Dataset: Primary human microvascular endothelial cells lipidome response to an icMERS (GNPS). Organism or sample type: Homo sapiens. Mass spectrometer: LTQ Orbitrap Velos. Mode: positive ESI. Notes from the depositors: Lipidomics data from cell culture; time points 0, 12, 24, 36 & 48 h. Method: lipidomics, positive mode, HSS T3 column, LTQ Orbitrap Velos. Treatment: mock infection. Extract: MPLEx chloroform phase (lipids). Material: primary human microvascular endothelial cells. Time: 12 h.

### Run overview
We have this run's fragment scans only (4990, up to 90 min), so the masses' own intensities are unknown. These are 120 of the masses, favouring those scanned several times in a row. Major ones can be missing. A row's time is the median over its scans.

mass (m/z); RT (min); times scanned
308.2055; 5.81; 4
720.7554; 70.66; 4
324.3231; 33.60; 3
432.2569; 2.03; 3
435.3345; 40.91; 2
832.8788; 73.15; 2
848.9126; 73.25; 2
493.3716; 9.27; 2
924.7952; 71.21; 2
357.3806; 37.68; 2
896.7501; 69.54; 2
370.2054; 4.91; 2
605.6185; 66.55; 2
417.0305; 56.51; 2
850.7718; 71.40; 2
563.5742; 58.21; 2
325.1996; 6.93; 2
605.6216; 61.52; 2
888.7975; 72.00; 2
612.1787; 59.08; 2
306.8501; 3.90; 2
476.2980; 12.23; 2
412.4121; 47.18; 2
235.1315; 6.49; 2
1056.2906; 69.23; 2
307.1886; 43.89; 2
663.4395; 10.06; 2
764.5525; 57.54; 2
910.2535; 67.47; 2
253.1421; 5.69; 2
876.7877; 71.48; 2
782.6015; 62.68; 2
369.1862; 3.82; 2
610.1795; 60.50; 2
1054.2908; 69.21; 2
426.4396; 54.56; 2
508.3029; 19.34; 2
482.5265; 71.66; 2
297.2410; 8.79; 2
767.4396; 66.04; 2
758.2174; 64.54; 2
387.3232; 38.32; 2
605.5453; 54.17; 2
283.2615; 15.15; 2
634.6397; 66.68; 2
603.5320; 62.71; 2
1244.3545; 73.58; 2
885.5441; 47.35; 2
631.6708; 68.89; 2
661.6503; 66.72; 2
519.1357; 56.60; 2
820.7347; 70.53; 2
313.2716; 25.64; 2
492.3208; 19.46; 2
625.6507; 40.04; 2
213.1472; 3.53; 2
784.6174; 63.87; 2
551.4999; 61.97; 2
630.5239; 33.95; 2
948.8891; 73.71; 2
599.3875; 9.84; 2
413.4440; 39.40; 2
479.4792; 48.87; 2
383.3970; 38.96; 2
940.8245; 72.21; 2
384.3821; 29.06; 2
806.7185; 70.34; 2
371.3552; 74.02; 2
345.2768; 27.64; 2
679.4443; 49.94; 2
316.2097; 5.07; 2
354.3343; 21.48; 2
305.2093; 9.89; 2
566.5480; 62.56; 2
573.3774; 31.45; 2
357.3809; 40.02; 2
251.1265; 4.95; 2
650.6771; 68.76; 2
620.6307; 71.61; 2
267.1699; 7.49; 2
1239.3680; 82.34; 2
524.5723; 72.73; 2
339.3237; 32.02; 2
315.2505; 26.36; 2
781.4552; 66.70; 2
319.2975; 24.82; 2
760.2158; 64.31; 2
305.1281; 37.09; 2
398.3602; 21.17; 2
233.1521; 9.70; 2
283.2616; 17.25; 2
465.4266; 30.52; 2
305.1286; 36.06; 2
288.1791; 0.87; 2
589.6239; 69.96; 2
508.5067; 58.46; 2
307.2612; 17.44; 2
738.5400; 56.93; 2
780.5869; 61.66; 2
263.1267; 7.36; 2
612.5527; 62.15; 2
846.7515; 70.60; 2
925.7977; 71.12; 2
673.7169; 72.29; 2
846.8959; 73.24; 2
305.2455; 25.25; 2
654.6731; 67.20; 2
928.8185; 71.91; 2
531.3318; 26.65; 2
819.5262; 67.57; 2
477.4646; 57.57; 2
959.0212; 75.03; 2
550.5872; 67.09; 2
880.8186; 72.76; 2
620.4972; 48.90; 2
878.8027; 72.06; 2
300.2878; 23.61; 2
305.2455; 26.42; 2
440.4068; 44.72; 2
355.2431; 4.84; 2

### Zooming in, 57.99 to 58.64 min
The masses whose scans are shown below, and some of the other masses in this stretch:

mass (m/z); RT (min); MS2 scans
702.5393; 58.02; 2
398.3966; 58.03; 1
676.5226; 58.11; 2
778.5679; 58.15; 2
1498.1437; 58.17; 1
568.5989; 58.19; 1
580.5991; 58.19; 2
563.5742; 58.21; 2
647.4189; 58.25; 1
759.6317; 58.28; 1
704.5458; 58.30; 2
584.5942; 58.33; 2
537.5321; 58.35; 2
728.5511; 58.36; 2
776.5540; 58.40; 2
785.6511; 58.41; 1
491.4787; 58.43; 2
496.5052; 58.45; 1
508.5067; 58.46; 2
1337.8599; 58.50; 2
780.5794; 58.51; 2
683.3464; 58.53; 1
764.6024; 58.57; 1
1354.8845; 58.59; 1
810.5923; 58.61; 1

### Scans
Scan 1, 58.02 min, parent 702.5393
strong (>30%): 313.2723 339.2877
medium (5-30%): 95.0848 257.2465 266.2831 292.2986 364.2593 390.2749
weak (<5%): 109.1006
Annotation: Composition C39H77NO7P+; not identified further. (p = 0.99). Likely class: Glycerophospholipids.
Assigned peaks:
  390.2749 C20H41NO4P+
  364.2593 C18H39NO4P+
  339.2877 C21H39O3+
  313.2723 C19H37O3+
  292.2986 C20H38N+
  266.2831 C18H36N+
  257.2465 C16H33O2+
  109.1006 C8H13+
  95.0848 C7H11+

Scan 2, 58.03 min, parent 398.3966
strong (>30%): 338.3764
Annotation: C25H52NO2+; most likely C25H51NO2 as [M+H]+. No structure assigned. (p = 0.97).
Assigned peaks:
  338.3764 C23H48N+

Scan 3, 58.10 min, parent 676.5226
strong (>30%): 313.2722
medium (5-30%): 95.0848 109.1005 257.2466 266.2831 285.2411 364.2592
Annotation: C37H75NO7P+; most likely C37H74NO7P as [M+H]+. No structure assigned. (p = 0.99). Likely class: Glycerophospholipids.
Assigned peaks:
  364.2592 C18H39NO4P+
  313.2722 C19H37O3+
  285.2411 C17H33O3+
  266.2831 C18H36N+
  257.2466 C16H33O2+
  109.1005 C8H13+
  95.0848 C7H11+

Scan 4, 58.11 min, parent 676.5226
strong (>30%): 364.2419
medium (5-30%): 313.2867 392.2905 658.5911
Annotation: Ion formula probably C37H75NO7P+. A better scan would help confirm this.

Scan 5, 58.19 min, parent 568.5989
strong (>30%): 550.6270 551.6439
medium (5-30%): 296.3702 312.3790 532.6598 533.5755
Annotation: Likely inorganic or metal-containing ion. (p = 0.80)

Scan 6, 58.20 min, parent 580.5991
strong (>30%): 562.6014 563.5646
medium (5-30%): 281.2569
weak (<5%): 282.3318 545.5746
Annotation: Composition C38H78NO2+; not identified further. A better scan would help confirm this.

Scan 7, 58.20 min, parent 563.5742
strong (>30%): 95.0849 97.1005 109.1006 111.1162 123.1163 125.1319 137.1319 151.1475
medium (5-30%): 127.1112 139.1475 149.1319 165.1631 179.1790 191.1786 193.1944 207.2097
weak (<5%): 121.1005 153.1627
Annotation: C38H75O2+; most likely C38H74O2 as [M+H]+. No structure assigned. (p = 0.94).
Assigned peaks:
  207.2097 C15H27+
  193.1944 C14H25+
  191.1786 C14H23+
  179.1790 C13H23+
  165.1631 C12H21+
  153.1627 C11H21+
  151.1475 C11H19+
  149.1319 C11H17+
  139.1475 C10H19+
  137.1319 C10H17+
  127.1112 C8H15O+
  125.1319 C9H17+
  123.1163 C9H15+
  121.1005 C9H13+
  111.1162 C8H15+
  109.1006 C8H13+
  97.1005 C7H13+
  95.0849 C7H11+

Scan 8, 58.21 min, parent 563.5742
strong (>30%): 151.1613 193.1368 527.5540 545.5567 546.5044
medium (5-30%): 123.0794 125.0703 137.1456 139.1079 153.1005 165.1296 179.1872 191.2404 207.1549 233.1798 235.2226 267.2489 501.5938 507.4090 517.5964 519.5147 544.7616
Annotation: Composition C38H75O2+; not identified further. A better scan would help confirm this.

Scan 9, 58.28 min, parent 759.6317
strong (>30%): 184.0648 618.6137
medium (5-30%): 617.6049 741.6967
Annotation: Tentatively the lipid PE-Cer 41:1;O2 (C43H87N2O6P, [M+H]+). A better scan would help confirm this. (p = 0.69).
Assigned peaks:
  618.6137 C41H80NO2+

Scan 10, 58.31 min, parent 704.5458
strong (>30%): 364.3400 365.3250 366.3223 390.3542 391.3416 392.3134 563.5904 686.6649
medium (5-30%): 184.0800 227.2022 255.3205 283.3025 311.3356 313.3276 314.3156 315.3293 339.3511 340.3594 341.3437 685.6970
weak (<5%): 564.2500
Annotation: Ion formula probably C39H77NO7P+. What was isolated is the M+2 isotope of that ion.

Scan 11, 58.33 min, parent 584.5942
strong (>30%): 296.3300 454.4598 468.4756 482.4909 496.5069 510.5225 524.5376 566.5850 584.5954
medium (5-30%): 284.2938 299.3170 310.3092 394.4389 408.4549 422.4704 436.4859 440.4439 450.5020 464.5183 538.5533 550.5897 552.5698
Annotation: Ion formula probably C37H78NO3+. (p = 0.64).
Assigned peaks:
  584.5954 precursor
  566.5850 C37H76NO2+
  552.5698 C36H74NO2+
  538.5533 C35H72NO2+
  524.5376 C34H70NO2+
  510.5225 C33H68NO2+
  496.5069 C32H66NO2+
  482.4909 C31H64NO2+
  468.4756 C30H62NO2+
  464.5183 C32H66N+
  454.4598 C29H60NO2+
  450.5020 C31H64N+
  440.4439 C28H58NO2+
  436.4859 C30H62N+
  422.4704 C29H60N+
  408.4549 C28H58N+
  394.4389 C27H56N+
  310.3092 C20H40NO+
  296.3300 C20H42N+
  284.2938 C18H38NO+

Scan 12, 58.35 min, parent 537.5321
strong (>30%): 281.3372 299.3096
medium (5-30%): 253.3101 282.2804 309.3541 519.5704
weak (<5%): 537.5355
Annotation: Composition C34H69N2O2+; not identified further. A better scan would help confirm this. Much of the strong signal is not assigned to this ion.

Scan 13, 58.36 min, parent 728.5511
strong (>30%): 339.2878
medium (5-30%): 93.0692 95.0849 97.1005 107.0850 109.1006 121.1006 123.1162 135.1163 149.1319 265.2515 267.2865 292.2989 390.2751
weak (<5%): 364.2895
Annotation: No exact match. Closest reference: PE O-35:2 ([M+H]+ 716.5589), shifted by +12.0000 (+C). 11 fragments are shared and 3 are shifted. Likely C41H78NO7P, observed as [M+H]+. The formula is firmer than the structure.
Assigned peaks:
  339.2878 C21H39O3+
  265.2515 C18H33O+
  149.1319 C11H17+
  135.1163 C10H15+
  123.1162 C9H15+
  121.1006 C9H13+
  109.1006 C8H13+
  107.0850 C8H11+
  97.1005 C7H13+
  95.0849 C7H11+
  93.0692 C7H9+

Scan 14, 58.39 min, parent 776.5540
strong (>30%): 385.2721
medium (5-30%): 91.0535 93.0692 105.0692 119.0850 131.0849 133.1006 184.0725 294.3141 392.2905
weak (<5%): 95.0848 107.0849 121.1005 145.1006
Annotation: Composition C45H79NO7P+; not identified further. (p = 1.00). Likely class: Glycerophospholipids.
Assigned peaks:
  392.2905 C20H43NO4P+
  385.2721 C25H37O3+
  294.3141 C20H40N+
  184.0725 C5H15NO4P+
  145.1006 C11H13+
  133.1006 C10H13+
  131.0849 C10H11+
  121.1005 C9H13+
  119.0850 C9H11+
  107.0849 C8H11+
  105.0692 C8H9+
  95.0848 C7H11+
  93.0692 C7H9+
  91.0535 C7H7+

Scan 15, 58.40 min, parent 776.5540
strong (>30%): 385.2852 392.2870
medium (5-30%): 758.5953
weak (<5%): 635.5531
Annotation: Ion formula probably C45H79NO7P+. A better scan would help confirm this.

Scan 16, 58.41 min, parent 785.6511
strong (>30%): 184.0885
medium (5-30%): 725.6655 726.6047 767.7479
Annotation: Likely the lipid SM 40:2;O2 (C45H89N2O6P, [M+H]+). (p = 0.82)

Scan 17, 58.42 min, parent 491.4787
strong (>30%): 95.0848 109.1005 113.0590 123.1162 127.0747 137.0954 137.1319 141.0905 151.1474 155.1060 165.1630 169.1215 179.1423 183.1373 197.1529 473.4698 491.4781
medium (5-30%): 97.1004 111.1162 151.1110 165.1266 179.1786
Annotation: Ion formula probably C33H63O2+. (p = 0.79).
Assigned peaks:
  491.4781 precursor
  473.4698 C33H61O+
  197.1529 C12H21O2+
  183.1373 C11H19O2+
  179.1786 C13H23+
  179.1423 C12H19O+
  169.1215 C10H17O2+
  165.1630 C12H21+
  165.1266 C11H17O+
  155.1060 C9H15O2+
  151.1474 C11H19+
  151.1110 C10H15O+
  141.0905 C8H13O2+
  137.1319 C10H17+
  137.0954 C9H13O+
  127.0747 C7H11O2+
  123.1162 C9H15+
  113.0590 C6H9O2+
  111.1162 C8H15+
  109.1005 C8H13+
  97.1004 C7H13+
  95.0848 C7H11+

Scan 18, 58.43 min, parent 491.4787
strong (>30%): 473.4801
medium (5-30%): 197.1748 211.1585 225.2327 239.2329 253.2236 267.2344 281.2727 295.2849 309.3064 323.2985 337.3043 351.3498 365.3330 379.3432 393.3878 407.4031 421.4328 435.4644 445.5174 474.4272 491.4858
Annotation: Ion formula probably C33H63O2+. A better scan would help confirm this. Much of the strong signal is not assigned to this ion.

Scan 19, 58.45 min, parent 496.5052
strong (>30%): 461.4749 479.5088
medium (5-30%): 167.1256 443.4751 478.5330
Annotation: Ion formula probably C32H66NO2+. A better scan would help confirm this.

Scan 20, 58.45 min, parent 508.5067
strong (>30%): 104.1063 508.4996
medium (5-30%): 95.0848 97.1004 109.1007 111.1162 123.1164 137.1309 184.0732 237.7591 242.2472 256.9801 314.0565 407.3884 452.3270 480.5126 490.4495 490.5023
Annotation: Composition C33H66NO2+; not identified further. (p = 0.95).
Assigned peaks:
  480.5126 C32H66NO+
  242.2472 C15H32NO+
  137.1309 C10H17+
  123.1164 C9H15+
  111.1162 C8H15+
  109.1007 C8H13+
  104.1063 C5H14NO+
  97.1004 C7H13+
  95.0848 C7H11+

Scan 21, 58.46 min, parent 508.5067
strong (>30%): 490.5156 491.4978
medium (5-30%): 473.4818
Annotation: Likely inorganic or metal-containing ion. (p = 0.80)

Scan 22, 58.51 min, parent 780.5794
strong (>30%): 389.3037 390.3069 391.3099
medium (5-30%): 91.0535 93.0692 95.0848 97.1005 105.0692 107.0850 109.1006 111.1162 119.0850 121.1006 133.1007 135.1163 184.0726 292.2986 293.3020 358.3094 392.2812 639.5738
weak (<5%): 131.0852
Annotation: Fragments with one fitting formula: 135.1163 C10H15+, 133.1007 C10H13+, 121.1006 C9H13+, 119.0850 C9H11+, 111.1162 C8H15+, 109.1006 C8H13+, 107.0850 C8H11+, 105.0692 C8H9+, 97.1005 C7H13+, 95.0848 C7H11+, 93.0692 C7H9+, 91.0535 C7H7+.

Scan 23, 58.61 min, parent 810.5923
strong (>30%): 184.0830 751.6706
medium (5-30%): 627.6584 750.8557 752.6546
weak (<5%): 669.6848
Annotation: Ion formula probably C46H85NO8P+. A better scan would help confirm this. Much of the strong signal is not assigned to this ion.

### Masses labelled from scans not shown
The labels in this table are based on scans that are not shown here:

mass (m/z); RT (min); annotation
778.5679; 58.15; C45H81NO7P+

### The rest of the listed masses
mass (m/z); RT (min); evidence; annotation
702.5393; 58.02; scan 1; C39H77NO7P+
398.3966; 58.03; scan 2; probably C25H51NO2 [M+H]+
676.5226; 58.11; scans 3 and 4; probably C37H74NO7P [M+H]+
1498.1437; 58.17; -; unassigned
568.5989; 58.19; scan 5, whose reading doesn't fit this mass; unassigned
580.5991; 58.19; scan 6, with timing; probably [M+NH4]+ of the molecule that gives 563.5742 (C38H74O2)
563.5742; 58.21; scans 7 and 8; probably C38H74O2 [M+H]+
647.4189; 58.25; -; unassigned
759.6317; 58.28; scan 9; tentatively PE-Cer 41:1;O2, C43H87N2O6P [M+H]+
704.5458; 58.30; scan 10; perhaps an isotope peak of C39H77NO7P+
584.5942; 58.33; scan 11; tentatively C37H78NO3+
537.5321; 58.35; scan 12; probably C34H69N2O2+ (the spectrum may be mixed)
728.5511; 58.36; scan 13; probably C41H78NO7P [M+H]+
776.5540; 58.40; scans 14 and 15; C45H79NO7P+
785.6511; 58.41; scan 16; likely SM 40:2;O2, C45H89N2O6P [M+H]+
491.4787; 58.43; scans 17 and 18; tentatively C33H63O2+
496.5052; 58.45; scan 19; tentatively C32H66NO2+
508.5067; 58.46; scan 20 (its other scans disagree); C33H66NO2+
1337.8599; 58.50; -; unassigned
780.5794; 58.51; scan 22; unassigned
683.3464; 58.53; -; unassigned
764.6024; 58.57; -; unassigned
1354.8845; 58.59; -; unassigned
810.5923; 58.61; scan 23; tentatively C46H85NO8P+ (the spectrum may be mixed)

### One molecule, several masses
- At 58.21 min, 2 masses probably come from one molecule, C38H74O2: 563.5742 [M+H]+ and 580.5991 [M+NH4]+.